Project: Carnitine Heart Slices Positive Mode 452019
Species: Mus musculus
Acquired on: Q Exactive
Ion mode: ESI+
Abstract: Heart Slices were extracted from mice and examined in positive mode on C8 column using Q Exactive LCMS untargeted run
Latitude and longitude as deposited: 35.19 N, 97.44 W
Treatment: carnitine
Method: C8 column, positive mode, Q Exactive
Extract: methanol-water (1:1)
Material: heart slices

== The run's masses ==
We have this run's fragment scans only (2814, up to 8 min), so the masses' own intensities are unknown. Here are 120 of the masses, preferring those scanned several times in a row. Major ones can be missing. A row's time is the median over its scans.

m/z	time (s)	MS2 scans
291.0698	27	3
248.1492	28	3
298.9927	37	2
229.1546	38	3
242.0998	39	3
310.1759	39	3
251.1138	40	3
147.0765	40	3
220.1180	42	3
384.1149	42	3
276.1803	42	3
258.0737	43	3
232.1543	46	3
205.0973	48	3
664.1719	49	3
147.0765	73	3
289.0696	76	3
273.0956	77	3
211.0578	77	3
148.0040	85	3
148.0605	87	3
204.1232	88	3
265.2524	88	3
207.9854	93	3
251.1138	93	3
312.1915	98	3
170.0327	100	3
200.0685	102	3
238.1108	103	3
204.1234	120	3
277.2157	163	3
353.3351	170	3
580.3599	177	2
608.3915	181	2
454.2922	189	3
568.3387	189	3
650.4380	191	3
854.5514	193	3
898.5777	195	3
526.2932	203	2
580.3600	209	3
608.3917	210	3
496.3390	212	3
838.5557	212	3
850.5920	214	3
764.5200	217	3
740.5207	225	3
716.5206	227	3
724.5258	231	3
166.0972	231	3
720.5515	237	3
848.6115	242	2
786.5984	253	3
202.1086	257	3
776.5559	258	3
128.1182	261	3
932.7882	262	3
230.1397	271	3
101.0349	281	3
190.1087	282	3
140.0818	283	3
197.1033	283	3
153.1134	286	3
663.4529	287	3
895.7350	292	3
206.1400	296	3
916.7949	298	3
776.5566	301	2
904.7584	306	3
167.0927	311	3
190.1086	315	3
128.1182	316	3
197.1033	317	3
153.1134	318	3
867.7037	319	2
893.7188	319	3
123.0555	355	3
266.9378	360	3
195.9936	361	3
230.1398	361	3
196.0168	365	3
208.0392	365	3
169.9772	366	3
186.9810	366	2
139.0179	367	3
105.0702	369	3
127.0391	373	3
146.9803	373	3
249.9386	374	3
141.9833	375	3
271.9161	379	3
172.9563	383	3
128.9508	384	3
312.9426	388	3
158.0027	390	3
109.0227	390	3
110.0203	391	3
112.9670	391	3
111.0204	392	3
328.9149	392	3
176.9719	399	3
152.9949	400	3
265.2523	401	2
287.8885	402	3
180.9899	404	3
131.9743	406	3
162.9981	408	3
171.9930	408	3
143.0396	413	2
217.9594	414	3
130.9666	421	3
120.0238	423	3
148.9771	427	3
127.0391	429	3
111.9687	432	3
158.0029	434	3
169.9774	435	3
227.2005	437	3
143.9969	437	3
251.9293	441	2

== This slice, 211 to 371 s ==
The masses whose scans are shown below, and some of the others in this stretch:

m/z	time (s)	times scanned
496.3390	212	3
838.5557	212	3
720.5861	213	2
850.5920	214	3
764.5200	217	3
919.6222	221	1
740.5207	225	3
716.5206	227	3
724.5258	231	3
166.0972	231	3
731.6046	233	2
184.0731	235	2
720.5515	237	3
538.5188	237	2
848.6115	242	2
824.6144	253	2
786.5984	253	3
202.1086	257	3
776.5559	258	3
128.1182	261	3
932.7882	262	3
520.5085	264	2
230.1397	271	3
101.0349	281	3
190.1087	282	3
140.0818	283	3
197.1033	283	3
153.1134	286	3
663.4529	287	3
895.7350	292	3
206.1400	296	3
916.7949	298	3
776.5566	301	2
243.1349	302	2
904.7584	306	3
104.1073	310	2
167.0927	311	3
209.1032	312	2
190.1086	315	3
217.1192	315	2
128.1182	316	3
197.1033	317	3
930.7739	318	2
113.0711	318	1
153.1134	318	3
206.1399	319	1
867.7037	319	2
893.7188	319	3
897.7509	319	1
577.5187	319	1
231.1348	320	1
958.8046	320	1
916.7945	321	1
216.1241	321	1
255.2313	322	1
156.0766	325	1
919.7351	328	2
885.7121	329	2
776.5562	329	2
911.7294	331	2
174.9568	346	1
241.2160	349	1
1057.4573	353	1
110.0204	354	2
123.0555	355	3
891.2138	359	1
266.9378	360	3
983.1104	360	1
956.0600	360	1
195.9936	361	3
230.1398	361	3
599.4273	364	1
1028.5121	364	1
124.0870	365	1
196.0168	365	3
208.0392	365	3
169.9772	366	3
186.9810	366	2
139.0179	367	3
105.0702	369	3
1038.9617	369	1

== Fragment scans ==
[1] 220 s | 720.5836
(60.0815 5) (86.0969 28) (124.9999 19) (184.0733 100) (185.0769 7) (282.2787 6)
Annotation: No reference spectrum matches. No formula scored well. By mass alone: 86.0969 C5H12N+, 60.0815 C3H10N+.

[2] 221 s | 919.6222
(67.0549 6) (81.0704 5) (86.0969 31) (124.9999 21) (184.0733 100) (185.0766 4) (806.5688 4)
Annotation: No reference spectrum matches. No formula scored well. By mass alone: 86.0969 C5H12N+, 67.0549 C5H7+.

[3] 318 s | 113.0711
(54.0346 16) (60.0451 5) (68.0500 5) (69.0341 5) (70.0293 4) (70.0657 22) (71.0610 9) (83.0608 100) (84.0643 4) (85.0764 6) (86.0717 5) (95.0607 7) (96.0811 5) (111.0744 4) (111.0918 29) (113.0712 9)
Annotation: C5H9N2O+; most likely C5H8N2O as [M+H]+. No structure assigned.
Fragment ions: 113.0712 = C5H9N2O+ (precursor); 95.0607 = C5H7N2+ (H2O lost); 85.0764 = C4H9N2+ (CO lost); 83.0608 = C4H7N2+ (CH2O lost); 71.0610 = C3H7N2+ (C2H2O lost); 70.0657 = C4H8N+ (HNCO lost); 70.0293 = C3H4NO+ (C2H5N lost); 69.0341 = C4H5O+ (CH4N2 lost); 68.0500 = C4H6N+ (CH3NO lost); 60.0451 = C2H6NO+ (C3H3N lost); 54.0346 = C3H4N+ (C2H5NO lost)

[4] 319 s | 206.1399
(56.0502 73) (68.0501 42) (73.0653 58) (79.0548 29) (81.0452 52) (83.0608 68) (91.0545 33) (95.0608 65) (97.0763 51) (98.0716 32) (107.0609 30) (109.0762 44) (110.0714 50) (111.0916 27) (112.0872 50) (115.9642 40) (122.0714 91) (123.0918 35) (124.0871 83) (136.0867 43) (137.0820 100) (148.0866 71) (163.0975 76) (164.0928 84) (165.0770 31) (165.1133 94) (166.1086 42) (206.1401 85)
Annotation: Tentative composition C10H16N5+.
Fragment ions: 206.1401 = C10H16N5+ (precursor); 166.1086 = C7H12N5+ (C3H4 lost); 165.1133 = C8H13N4+ (C2H3N lost); 164.0928 = C7H10N5+ (C3H6 lost); 163.0975 = C8H11N4+ (C2H5N lost); 148.0866 = C8H10N3+ (C2H6N2 lost); 137.0820 = C6H9N4+ (C4H7N lost); 136.0867 = C7H10N3+ (C3H6N2 lost); 124.0871 = C6H10N3+ (C4H6N2 lost); 123.0918 = C7H11N2+ (C3H5N3 lost); 122.0714 = C6H8N3+ (C4H8N2 lost); 112.0872 = C5H10N3+ (C5H6N2 lost); 111.0916 = C6H11N2+ (C4H5N3 lost); 110.0714 = C5H8N3+ (C5H8N2 lost); 109.0762 = C6H9N2+ (C4H7N3 lost); 107.0609 = C6H7N2+ (C4H9N3 lost); 98.0716 = C4H8N3+; 97.0763 = C5H9N2+; 95.0608 = C5H7N2+; 91.0545 = C7H7+; 83.0608 = C4H7N2+; 81.0452 = C4H5N2+; 79.0548 = C6H7+; 68.0501 = C4H6N+; 56.0502 = C3H6N+

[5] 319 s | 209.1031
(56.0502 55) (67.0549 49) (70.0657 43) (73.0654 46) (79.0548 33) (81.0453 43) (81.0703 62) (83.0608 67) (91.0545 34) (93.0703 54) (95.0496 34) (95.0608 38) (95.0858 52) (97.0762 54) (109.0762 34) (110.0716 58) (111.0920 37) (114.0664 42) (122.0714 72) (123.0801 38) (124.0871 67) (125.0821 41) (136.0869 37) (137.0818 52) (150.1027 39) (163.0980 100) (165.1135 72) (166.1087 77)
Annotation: The ion is C9H13N4O2+. A better scan would help confirm this.
Candidates for C9H14N4O3 [M+H-H2O]+, with the chance of each: Carnosine, NCCC(=O)NC(Cc1cnc[nH]1)C(=O)O (20%); something else (80%)
Fragment ions: 165.1135 = C8H13N4+ (CO2 lost); 163.0980 = C8H11N4+ (CH2O2 lost); 150.1027 = C8H12N3+ (CHNO2 lost); 137.0818 = C6H9N4+ (C3H4O2 lost); 136.0869 = C7H10N3+ (C2H3NO2 lost); 125.0821 = C5H9N4+ (C4H4O2 lost); 124.0871 = C6H10N3+ (C3H3NO2 lost); 122.0714 = C6H8N3+ (C3H5NO2 lost); 114.0664 = C4H8N3O+ (C5H5NO lost); 111.0920 = C6H11N2+ (C3H2N2O2 lost); 110.0716 = C5H8N3+ (C4H5NO2 lost); 109.0762 = C6H9N2+; 97.0762 = C5H9N2+; 95.0858 = C7H11+; 95.0608 = C5H7N2+; 95.0496 = C6H7O+; 93.0703 = C7H9+; 91.0545 = C7H7+; 83.0608 = C4H7N2+; 81.0703 = C6H9+; 81.0453 = C4H5N2+; 79.0548 = C6H7+; 73.0654 = C4H9O+; 70.0657 = C4H8N+; 67.0549 = C5H7+; 56.0502 = C3H6N+

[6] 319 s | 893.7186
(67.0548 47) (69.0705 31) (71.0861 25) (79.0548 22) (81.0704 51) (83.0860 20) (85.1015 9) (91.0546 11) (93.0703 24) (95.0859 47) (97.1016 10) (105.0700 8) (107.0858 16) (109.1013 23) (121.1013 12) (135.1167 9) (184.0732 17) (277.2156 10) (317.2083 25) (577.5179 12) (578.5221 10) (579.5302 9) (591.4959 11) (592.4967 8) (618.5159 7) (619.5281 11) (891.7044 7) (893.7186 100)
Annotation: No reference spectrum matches. No formula scored well. By mass alone: 135.1167 C10H15+, 121.1013 C9H13+, 109.1013 C8H13+, 107.0858 C8H11+, 105.0700 C8H9+, 97.1016 C7H13+, 95.0859 C7H11+, 93.0703 C7H9+, 91.0546 C7H7+, 85.1015 C6H13+, 83.0860 C6H11+, 81.0704 C6H9+, 79.0548 C6H7+, 71.0861 C5H11+, 69.0705 C5H9+, 67.0548 C5H7+. Commonly read as 91.0546 (benzyl or tropylium), though other structures fit.

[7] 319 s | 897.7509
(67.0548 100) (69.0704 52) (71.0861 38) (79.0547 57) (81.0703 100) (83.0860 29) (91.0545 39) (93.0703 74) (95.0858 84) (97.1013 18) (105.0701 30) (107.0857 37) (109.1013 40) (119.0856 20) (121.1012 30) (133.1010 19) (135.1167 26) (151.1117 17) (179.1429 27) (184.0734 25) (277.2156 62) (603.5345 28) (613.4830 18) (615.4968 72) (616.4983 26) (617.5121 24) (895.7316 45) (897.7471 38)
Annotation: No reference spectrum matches. No formula scored well. By mass alone: 135.1167 C10H15+, 133.1010 C10H13+, 121.1012 C9H13+, 119.0856 C9H11+, 109.1013 C8H13+, 107.0857 C8H11+, 105.0701 C8H9+, 97.1013 C7H13+, 95.0858 C7H11+, 93.0703 C7H9+, 91.0545 C7H7+, 83.0860 C6H11+, 81.0703 C6H9+, 79.0547 C6H7+, 71.0861 C5H11+, 69.0704 C5H9+, 67.0548 C5H7+. Commonly read as 91.0545 (benzyl or tropylium), though other structures fit.

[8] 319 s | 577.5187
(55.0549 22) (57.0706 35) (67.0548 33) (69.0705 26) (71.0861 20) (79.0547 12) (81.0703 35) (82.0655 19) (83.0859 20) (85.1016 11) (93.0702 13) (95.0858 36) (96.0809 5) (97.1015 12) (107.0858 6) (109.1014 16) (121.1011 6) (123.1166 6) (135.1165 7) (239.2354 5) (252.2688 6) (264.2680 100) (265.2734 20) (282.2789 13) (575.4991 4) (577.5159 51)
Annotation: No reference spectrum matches. No formula scored well. By mass alone: 135.1165 C10H15+, 123.1166 C9H15+, 121.1011 C9H13+, 109.1014 C8H13+, 107.0858 C8H11+, 97.1015 C7H13+, 95.0858 C7H11+, 93.0702 C7H9+, 85.1016 C6H13+, 83.0859 C6H11+, 82.0655 C5H8N+, 81.0703 C6H9+, 79.0547 C6H7+, 71.0861 C5H11+, 69.0705 C5H9+, 67.0548 C5H7+, 57.0706 C4H9+, 55.0549 C4H7+.

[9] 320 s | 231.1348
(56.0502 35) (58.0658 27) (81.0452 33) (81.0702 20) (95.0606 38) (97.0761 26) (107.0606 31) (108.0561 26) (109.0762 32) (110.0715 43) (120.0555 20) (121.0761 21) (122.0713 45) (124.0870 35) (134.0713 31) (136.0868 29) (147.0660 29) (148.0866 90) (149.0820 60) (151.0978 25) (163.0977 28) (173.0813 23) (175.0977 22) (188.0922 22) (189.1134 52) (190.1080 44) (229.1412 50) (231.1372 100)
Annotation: Tentative composition C11H15N6+. Another ion of the same compound would help confirm this.
Fragment ions: 231.1372 = C11H15N6+ (precursor); 189.1134 = C10H13N4+ (CH2N2 lost); 175.0977 = C9H11N4+ (C2H4N2 lost); 163.0977 = C8H11N4+ (C3H4N2 lost); 151.0978 = C7H11N4+ (C4H4N2 lost); 149.0820 = C7H9N4+ (C4H6N2 lost); 148.0866 = C8H10N3+ (C3H5N3 lost); 147.0660 = C7H7N4+ (C4H8N2 lost); 136.0868 = C7H10N3+ (C4H5N3 lost); 134.0713 = C7H8N3+ (C4H7N3 lost); 124.0870 = C6H10N3+; 122.0713 = C6H8N3+; 121.0761 = C7H9N2+; 120.0555 = C6H6N3+; 110.0715 = C5H8N3+; 109.0762 = C6H9N2+; 108.0561 = C5H6N3+; 107.0606 = C6H7N2+; 97.0761 = C5H9N2+; 95.0606 = C5H7N2+; 81.0702 = C6H9+; 81.0452 = C4H5N2+; 58.0658 = C3H8N+; 56.0502 = C3H6N+

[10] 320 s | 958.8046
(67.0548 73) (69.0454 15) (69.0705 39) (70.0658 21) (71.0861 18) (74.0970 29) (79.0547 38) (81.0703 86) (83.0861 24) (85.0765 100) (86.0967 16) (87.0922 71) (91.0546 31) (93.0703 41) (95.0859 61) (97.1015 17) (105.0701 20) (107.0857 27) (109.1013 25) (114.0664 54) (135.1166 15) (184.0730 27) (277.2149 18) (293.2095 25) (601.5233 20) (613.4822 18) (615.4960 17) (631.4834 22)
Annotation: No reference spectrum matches. No formula scored well. By mass alone: 135.1166 C10H15+, 114.0664 C4H8N3O+, 109.1013 C8H13+, 107.0857 C8H11+, 105.0701 C8H9+, 97.1015 C7H13+, 95.0859 C7H11+, 93.0703 C7H9+, 91.0546 C7H7+, 87.0922 C4H11N2+, 86.0967 C5H12N+, 85.0765 C4H9N2+, 83.0861 C6H11+, 81.0703 C6H9+, 79.0547 C6H7+, 74.0970 C4H12N+, 71.0861 C5H11+, 70.0658 C4H8N+, 69.0705 C5H9+, 69.0454 C3H5N2+, 67.0548 C5H7+. Commonly read as 91.0546 (benzyl or tropylium), 70.0658 (proline immonium), though other structures fit.

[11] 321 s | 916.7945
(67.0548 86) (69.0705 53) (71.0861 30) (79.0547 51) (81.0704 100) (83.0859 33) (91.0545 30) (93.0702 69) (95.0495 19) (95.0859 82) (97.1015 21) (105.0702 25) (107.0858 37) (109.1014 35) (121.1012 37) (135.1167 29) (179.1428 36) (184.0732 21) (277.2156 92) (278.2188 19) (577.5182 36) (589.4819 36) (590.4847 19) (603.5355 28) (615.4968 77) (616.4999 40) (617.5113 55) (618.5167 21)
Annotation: Tentative composition C57H106NO7+.
Fragment ions: 603.5355 = C39H71O4+; 589.4819 = C37H65O5+; 577.5182 = C37H69O4+; 179.1428 = C12H19O+; 135.1167 = C10H15+; 121.1012 = C9H13+; 109.1014 = C8H13+; 107.0858 = C8H11+; 105.0702 = C8H9+; 97.1015 = C7H13+; 95.0859 = C7H11+; 95.0495 = C6H7O+; 93.0702 = C7H9+; 91.0545 = C7H7+; 83.0859 = C6H11+; 81.0704 = C6H9+; 79.0547 = C6H7+; 71.0861 = C5H11+; 69.0705 = C5H9+; 67.0548 = C5H7+

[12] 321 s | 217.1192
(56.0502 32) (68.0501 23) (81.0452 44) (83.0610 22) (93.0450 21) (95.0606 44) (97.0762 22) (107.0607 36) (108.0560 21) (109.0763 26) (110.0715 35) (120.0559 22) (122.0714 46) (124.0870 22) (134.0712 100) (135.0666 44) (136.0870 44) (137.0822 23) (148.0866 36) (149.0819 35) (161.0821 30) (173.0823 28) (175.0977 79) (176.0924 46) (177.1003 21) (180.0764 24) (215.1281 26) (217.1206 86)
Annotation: Tentative composition C10H13N6+.
Fragment ions: 217.1206 = C10H13N6+ (precursor); 175.0977 = C9H11N4+ (CH2N2 lost); 173.0823 = C9H9N4+ (CH4N2 lost); 161.0821 = C8H9N4+ (C2H4N2 lost); 149.0819 = C7H9N4+ (C3H4N2 lost); 148.0866 = C8H10N3+ (C2H3N3 lost); 137.0822 = C6H9N4+ (C4H4N2 lost); 136.0870 = C7H10N3+ (C3H3N3 lost); 135.0666 = C6H7N4+ (C4H6N2 lost); 134.0712 = C7H8N3+ (C3H5N3 lost); 124.0870 = C6H10N3+ (C4H3N3 lost); 122.0714 = C6H8N3+ (C4H5N3 lost); 120.0559 = C6H6N3+ (C4H7N3 lost); 110.0715 = C5H8N3+; 109.0763 = C6H9N2+; 108.0560 = C5H6N3+; 107.0607 = C6H7N2+; 97.0762 = C5H9N2+; 95.0606 = C5H7N2+; 93.0450 = C5H5N2+; 83.0610 = C4H7N2+; 81.0452 = C4H5N2+; 68.0501 = C4H6N+; 56.0502 = C3H6N+

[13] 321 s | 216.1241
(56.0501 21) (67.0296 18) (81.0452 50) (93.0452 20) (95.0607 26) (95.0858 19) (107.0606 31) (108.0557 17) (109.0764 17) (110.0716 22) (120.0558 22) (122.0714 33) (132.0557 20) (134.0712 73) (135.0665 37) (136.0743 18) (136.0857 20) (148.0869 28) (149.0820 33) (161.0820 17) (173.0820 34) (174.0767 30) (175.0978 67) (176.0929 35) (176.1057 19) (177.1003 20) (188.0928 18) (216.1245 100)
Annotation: The ion is C11H14N5+. A better scan would help confirm this.
Fragment ions: 216.1245 = C11H14N5+ (precursor); 188.0928 = C9H10N5+ (C2H4 lost); 176.1057 = C9H12N4+•; 176.0929 = C8H10N5+ (C3H4 lost); 175.0978 = C9H11N4+ (C2H3N lost); 173.0820 = C9H9N4+ (C2H5N lost); 161.0820 = C8H9N4+ (C3H5N lost); 149.0820 = C7H9N4+ (C4H5N lost); 148.0869 = C8H10N3+ (C3H4N2 lost); 135.0665 = C6H7N4+ (C5H7N lost); 134.0712 = C7H8N3+ (C4H6N2 lost); 132.0557 = C7H6N3+ (C4H8N2 lost); 122.0714 = C6H8N3+ (C5H6N2 lost); 120.0558 = C6H6N3+ (C5H8N2 lost); 110.0716 = C5H8N3+; 109.0764 = C6H9N2+; 108.0557 = C5H6N3+; 107.0606 = C6H7N2+; 95.0858 = C7H11+; 95.0607 = C5H7N2+; 93.0452 = C5H5N2+; 81.0452 = C4H5N2+; 67.0296 = C3H3N2+; 56.0501 = C3H6N+

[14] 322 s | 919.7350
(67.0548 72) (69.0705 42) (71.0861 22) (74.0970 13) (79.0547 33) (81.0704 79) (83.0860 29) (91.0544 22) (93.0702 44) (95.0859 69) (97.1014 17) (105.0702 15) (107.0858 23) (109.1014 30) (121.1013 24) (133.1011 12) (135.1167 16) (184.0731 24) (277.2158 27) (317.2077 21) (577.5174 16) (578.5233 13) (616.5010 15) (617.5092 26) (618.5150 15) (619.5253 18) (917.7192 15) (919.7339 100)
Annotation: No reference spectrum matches. No formula scored well. By mass alone: 135.1167 C10H15+, 133.1011 C10H13+, 121.1013 C9H13+, 109.1014 C8H13+, 107.0858 C8H11+, 105.0702 C8H9+, 97.1014 C7H13+, 95.0859 C7H11+, 93.0702 C7H9+, 91.0544 C7H7+, 83.0860 C6H11+, 81.0704 C6H9+, 79.0547 C6H7+, 74.0970 C4H12N+, 71.0861 C5H11+, 69.0705 C5H9+, 67.0548 C5H7+. Commonly read as 91.0544 (benzyl or tropylium), though other structures fit.

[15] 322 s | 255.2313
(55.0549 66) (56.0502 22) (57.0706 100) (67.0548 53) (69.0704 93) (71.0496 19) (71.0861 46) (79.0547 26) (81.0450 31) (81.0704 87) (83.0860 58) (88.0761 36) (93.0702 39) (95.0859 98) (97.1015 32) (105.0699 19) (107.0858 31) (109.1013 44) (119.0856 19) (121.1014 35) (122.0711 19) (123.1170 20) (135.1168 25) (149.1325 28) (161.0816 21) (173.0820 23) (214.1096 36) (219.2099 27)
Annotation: C16H31O2+; most likely C16H30O2 as [M+H]+. No structure assigned.
Fragment ions: 135.1168 = C10H15+; 123.1170 = C9H15+; 121.1014 = C9H13+; 119.0856 = C9H11+; 109.1013 = C8H13+; 107.0858 = C8H11+; 105.0699 = C8H9+; 97.1015 = C7H13+; 95.0859 = C7H11+; 93.0702 = C7H9+; 83.0860 = C6H11+; 81.0704 = C6H9+; 79.0547 = C6H7+; 71.0861 = C5H11+; 71.0496 = C4H7O+; 69.0704 = C5H9+; 67.0548 = C5H7+; 57.0706 = C4H9+; 55.0549 = C4H7+

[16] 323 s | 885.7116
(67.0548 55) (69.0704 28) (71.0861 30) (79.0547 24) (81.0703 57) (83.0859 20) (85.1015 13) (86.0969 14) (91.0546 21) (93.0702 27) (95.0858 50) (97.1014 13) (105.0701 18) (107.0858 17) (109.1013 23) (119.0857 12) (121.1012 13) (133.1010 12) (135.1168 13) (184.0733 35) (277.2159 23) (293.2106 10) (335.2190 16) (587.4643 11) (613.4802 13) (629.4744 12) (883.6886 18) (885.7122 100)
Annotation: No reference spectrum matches. No formula scored well. By mass alone: 135.1168 C10H15+, 133.1010 C10H13+, 121.1012 C9H13+, 119.0857 C9H11+, 109.1013 C8H13+, 107.0858 C8H11+, 105.0701 C8H9+, 97.1014 C7H13+, 95.0858 C7H11+, 93.0702 C7H9+, 91.0546 C7H7+, 86.0969 C5H12N+, 85.1015 C6H13+, 83.0859 C6H11+, 81.0703 C6H9+, 79.0547 C6H7+, 71.0861 C5H11+, 69.0704 C5H9+, 67.0548 C5H7+. Commonly read as 91.0546 (benzyl or tropylium), though other structures fit.

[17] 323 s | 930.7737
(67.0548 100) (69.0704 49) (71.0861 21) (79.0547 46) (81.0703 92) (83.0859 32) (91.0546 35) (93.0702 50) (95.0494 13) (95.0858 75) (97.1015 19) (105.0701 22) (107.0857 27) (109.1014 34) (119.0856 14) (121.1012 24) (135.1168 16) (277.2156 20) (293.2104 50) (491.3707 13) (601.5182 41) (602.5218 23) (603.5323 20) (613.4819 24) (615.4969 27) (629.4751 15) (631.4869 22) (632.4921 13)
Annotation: Tentative composition C57H104NO8+.
Fragment ions: 632.4921 = C38H66NO6+; 613.4819 = C39H65O5+; 601.5182 = C39H69O4+; 491.3707 = C37H47+; 135.1168 = C10H15+; 121.1012 = C9H13+; 119.0856 = C9H11+; 109.1014 = C8H13+; 107.0857 = C8H11+; 105.0701 = C8H9+; 97.1015 = C7H13+; 95.0858 = C7H11+; 95.0494 = C6H7O+; 93.0702 = C7H9+; 91.0546 = C7H7+; 83.0859 = C6H11+; 81.0703 = C6H9+; 79.0547 = C6H7+; 71.0861 = C5H11+; 69.0704 = C5H9+; 67.0548 = C5H7+

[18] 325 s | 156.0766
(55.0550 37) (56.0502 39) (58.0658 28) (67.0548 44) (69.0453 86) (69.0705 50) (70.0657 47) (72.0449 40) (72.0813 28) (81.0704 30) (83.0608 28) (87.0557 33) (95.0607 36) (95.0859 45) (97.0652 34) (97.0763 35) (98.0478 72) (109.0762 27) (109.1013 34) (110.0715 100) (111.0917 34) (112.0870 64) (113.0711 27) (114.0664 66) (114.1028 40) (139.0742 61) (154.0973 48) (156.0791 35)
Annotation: C6H10N3O2+; most likely C6H9N3O2 as [M+H]+. No structure assigned.
Fragment ions: 139.0742 = C6H9N3O+•; 114.0664 = C4H8N3O+ (C2H2O lost); 113.0711 = C5H9N2O+ (HNCO lost); 112.0870 = C5H10N3+ (CO2 lost); 110.0715 = C5H8N3+ (CH2O2 lost); 97.0763 = C5H9N2+ (CHNO2 lost); 95.0607 = C5H7N2+ (CH3NO2 lost); 87.0557 = C3H7N2O+ (C3H3NO lost); 83.0608 = C4H7N2+ (C2H3NO2 lost); 72.0813 = C4H10N+ (C2N2O2 lost); 72.0449 = C3H6NO+ (C3H4N2O lost); 70.0657 = C4H8N+ (C2H2N2O2 lost); 69.0705 = C5H9+ (CHN3O2 lost); 69.0453 = C3H5N2+ (C3H5NO2 lost); 67.0548 = C5H7+ (CH3N3O2 lost); 58.0658 = C3H8N+ (C3H2N2O2 lost); 56.0502 = C3H6N+; 55.0550 = C4H7+

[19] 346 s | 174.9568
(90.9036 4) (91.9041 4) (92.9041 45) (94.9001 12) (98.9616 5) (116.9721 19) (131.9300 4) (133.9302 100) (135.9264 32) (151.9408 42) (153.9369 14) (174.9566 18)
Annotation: Reads as inorganic or metal-containing ion.

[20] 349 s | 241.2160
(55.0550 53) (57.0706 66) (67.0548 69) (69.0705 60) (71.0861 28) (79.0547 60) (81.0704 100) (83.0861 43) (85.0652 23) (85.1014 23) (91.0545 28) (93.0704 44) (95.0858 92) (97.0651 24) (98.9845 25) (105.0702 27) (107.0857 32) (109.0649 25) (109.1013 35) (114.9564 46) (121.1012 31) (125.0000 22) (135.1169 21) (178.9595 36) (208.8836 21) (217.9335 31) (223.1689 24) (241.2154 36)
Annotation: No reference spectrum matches. No formula scored well. By mass alone: 109.1013 C8H13+, 97.0651 C6H9O+, 95.0858 C7H11+, 85.1014 C6H13+, 85.0652 C5H9O+, 83.0861 C6H11+, 81.0704 C6H9+, 71.0861 C5H11+, 69.0705 C5H9+, 67.0548 C5H7+, 57.0706 C4H9+, 55.0550 C4H7+.

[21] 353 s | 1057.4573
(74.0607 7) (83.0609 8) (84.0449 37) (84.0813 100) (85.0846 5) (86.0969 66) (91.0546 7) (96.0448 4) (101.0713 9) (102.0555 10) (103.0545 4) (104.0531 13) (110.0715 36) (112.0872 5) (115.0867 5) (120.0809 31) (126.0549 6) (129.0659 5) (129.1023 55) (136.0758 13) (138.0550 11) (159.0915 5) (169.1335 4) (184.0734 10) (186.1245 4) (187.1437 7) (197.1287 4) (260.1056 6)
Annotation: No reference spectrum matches. No formula scored well. By mass alone: 129.0659 C5H9N2O2+, 120.0809 C8H10N+, 112.0872 C5H10N3+, 110.0715 C5H8N3+, 102.0555 C4H8NO2+, 101.0713 C4H9N2O+, 91.0546 C7H7+, 86.0969 C5H12N+, 84.0813 C5H10N+, 84.0449 C4H6NO+, 83.0609 C4H7N2+, 74.0607 C3H8NO+. Commonly read as 120.0809 (phenylalanine immonium), 110.0715 (histidine immonium), 84.0813 (lysine or pipecolate immonium), though other structures fit.

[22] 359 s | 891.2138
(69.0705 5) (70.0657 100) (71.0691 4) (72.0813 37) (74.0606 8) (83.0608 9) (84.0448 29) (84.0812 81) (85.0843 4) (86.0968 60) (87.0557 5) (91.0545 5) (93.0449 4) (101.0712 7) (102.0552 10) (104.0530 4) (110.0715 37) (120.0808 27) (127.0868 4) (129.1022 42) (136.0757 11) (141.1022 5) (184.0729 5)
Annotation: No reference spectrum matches. No formula scored well. By mass alone: 120.0808 C8H10N+, 110.0715 C5H8N3+, 102.0552 C4H8NO2+, 101.0712 C4H9N2O+, 91.0545 C7H7+, 87.0557 C3H7N2O+, 86.0968 C5H12N+, 84.0812 C5H10N+, 84.0448 C4H6NO+, 83.0608 C4H7N2+, 74.0606 C3H8NO+, 72.0813 C4H10N+, 70.0657 C4H8N+, 69.0705 C5H9+. Commonly read as 120.0808 (phenylalanine immonium), 110.0715 (histidine immonium), 84.0812 (lysine or pipecolate immonium), though other structures fit.

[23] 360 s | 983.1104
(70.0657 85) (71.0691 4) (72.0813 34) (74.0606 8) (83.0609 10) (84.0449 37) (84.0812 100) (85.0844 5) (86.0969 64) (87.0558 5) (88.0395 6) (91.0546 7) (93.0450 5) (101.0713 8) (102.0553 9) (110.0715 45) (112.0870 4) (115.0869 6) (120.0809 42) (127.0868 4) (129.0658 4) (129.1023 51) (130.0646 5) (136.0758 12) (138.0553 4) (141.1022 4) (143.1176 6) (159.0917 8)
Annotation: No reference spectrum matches. No formula scored well. By mass alone: 159.0917 C10H11N2+, 120.0809 C8H10N+, 115.0869 C5H11N2O+, 110.0715 C5H8N3+, 102.0553 C4H8NO2+, 101.0713 C4H9N2O+, 91.0546 C7H7+, 88.0395 C3H6NO2+, 87.0558 C3H7N2O+, 86.0969 C5H12N+, 84.0812 C5H10N+, 84.0449 C4H6NO+, 83.0609 C4H7N2+, 74.0606 C3H8NO+, 72.0813 C4H10N+, 70.0657 C4H8N+. Commonly read as 120.0809 (phenylalanine immonium), 110.0715 (histidine immonium), 86.0969 (leucine or isoleucine immonium), though other structures fit.

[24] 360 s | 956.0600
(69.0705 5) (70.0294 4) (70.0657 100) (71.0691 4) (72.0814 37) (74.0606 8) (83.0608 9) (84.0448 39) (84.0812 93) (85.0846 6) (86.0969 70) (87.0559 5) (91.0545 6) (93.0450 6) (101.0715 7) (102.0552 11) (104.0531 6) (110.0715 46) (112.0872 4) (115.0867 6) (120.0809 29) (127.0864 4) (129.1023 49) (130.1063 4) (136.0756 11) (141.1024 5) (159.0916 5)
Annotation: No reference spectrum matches. No formula scored well. By mass alone: 159.0916 C10H11N2+, 120.0809 C8H10N+, 115.0867 C5H11N2O+, 110.0715 C5H8N3+, 102.0552 C4H8NO2+, 101.0715 C4H9N2O+, 93.0450 C5H5N2+, 91.0545 C7H7+, 87.0559 C3H7N2O+, 86.0969 C5H12N+, 84.0812 C5H10N+, 84.0448 C4H6NO+, 83.0608 C4H7N2+, 74.0606 C3H8NO+, 72.0814 C4H10N+, 70.0657 C4H8N+. Commonly read as 120.0809 (phenylalanine immonium), 110.0715 (histidine immonium), 84.0812 (lysine or pipecolate immonium), though other structures fit.

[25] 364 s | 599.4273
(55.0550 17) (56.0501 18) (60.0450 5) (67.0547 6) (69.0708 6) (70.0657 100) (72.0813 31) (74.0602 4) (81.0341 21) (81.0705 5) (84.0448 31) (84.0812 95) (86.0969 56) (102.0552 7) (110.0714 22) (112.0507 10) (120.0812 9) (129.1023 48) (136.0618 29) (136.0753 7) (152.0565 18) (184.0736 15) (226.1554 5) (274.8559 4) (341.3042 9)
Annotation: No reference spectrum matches. No formula scored well. By mass alone: 120.0812 C8H10N+, 112.0507 C4H6N3O+, 110.0714 C5H8N3+, 102.0552 C4H8NO2+, 86.0969 C5H12N+, 84.0812 C5H10N+, 84.0448 C4H6NO+, 81.0705 C6H9+, 81.0341 C5H5O+, 72.0813 C4H10N+, 70.0657 C4H8N+, 69.0708 C5H9+, 67.0547 C5H7+, 60.0450 C2H6NO+, 56.0501 C3H6N+, 55.0550 C4H7+. Commonly read as 110.0714 (histidine immonium), 84.0812 (lysine or pipecolate immonium), 84.0448 (glutamate or glutamine fragment), though other structures fit.

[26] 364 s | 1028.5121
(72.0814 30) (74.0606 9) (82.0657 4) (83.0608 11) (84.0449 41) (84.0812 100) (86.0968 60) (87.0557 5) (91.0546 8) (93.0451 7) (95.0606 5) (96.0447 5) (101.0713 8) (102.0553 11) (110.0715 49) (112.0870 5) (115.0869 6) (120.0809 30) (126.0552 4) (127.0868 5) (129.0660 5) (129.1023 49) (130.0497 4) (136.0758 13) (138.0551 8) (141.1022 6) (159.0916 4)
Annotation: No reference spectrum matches. No formula scored well. By mass alone: 129.0660 C5H9N2O2+, 127.0868 C6H11N2O+, 120.0809 C8H10N+, 115.0869 C5H11N2O+, 112.0870 C5H10N3+, 110.0715 C5H8N3+, 102.0553 C4H8NO2+, 101.0713 C4H9N2O+, 93.0451 C5H5N2+, 91.0546 C7H7+, 87.0557 C3H7N2O+, 86.0968 C5H12N+, 84.0812 C5H10N+, 84.0449 C4H6NO+, 83.0608 C4H7N2+, 74.0606 C3H8NO+, 72.0814 C4H10N+. Commonly read as 120.0809 (phenylalanine immonium), 110.0715 (histidine immonium), 84.0812 (lysine or pipecolate immonium), though other structures fit.

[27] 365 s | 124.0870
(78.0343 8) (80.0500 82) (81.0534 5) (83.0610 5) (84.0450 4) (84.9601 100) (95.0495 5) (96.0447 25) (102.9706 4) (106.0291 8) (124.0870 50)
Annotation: The ion is C6H10N3+. May be an in-source fragment.

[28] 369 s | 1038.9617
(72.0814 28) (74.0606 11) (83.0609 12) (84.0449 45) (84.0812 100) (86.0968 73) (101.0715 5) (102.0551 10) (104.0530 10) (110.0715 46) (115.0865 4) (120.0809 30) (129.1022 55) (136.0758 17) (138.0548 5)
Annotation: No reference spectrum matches. No formula scored well. By mass alone: 120.0809 C8H10N+, 110.0715 C5H8N3+, 102.0551 C4H8NO2+, 86.0968 C5H12N+, 84.0812 C5H10N+, 84.0449 C4H6NO+, 83.0609 C4H7N2+, 74.0606 C3H8NO+, 72.0814 C4H10N+. Commonly read as 120.0809 (phenylalanine immonium), 110.0715 (histidine immonium), 86.0968 (leucine or isoleucine immonium), though other structures fit.

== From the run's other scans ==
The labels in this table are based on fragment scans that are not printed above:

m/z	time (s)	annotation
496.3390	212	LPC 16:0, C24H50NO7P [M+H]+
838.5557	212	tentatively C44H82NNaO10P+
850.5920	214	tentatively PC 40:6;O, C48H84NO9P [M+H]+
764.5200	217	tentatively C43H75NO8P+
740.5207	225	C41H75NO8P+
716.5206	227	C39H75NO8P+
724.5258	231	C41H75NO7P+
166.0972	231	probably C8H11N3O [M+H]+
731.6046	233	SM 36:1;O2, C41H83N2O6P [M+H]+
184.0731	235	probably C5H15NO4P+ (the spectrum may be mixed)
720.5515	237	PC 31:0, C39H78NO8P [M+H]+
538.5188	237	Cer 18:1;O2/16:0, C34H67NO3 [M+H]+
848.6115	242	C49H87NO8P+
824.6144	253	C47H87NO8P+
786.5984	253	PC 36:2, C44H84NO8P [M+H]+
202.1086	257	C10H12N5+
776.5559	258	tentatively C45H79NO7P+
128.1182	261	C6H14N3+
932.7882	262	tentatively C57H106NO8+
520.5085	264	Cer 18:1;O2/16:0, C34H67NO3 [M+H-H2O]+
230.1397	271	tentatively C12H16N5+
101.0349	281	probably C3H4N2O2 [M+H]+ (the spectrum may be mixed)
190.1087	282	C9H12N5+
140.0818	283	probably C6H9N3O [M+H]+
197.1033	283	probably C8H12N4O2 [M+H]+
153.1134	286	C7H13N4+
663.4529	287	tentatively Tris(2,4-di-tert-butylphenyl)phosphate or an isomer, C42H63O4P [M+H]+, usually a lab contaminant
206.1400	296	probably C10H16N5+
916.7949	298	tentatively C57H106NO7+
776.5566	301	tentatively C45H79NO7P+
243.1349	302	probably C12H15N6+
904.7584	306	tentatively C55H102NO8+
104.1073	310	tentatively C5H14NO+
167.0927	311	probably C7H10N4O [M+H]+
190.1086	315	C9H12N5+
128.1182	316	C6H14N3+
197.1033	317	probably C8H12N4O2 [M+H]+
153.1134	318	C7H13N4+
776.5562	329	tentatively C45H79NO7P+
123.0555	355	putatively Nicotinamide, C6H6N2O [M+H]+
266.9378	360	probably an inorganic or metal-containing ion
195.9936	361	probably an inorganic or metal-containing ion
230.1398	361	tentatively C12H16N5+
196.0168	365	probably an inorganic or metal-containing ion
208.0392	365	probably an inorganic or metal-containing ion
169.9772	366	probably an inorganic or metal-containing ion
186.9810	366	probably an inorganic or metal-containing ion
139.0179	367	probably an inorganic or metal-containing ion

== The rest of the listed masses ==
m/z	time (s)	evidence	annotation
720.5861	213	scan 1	unassigned
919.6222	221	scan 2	unassigned
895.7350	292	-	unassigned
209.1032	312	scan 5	probably C9H13N4O2+
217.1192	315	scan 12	tentatively C10H13N6+
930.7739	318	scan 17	tentatively C57H104NO8+
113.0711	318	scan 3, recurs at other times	probably C5H8N2O [M+H]+ (perhaps background, or a peak's tail)
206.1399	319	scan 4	tentatively C10H16N5+
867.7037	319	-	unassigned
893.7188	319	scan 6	unassigned
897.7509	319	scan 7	unassigned
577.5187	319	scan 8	unassigned
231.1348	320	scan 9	tentatively C11H15N6+
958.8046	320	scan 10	unassigned
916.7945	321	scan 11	tentatively C57H106NO7+
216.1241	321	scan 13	probably C11H14N5+
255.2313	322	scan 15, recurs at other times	probably C16H30O2 [M+H]+ (perhaps background, or a peak's tail)
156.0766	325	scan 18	probably C6H9N3O2 [M+H]+
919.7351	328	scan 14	unassigned
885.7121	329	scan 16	unassigned
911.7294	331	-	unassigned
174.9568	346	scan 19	probably an inorganic or metal-containing ion
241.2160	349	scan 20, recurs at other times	unassigned (perhaps background, or a peak's tail)
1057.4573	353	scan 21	unassigned
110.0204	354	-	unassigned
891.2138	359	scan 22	unassigned
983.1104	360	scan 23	unassigned
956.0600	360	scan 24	unassigned
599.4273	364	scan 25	unassigned
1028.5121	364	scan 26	unassigned
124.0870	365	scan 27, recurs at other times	probably C6H10N3+ (perhaps background, or a peak's tail)
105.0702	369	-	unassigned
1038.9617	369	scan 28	unassigned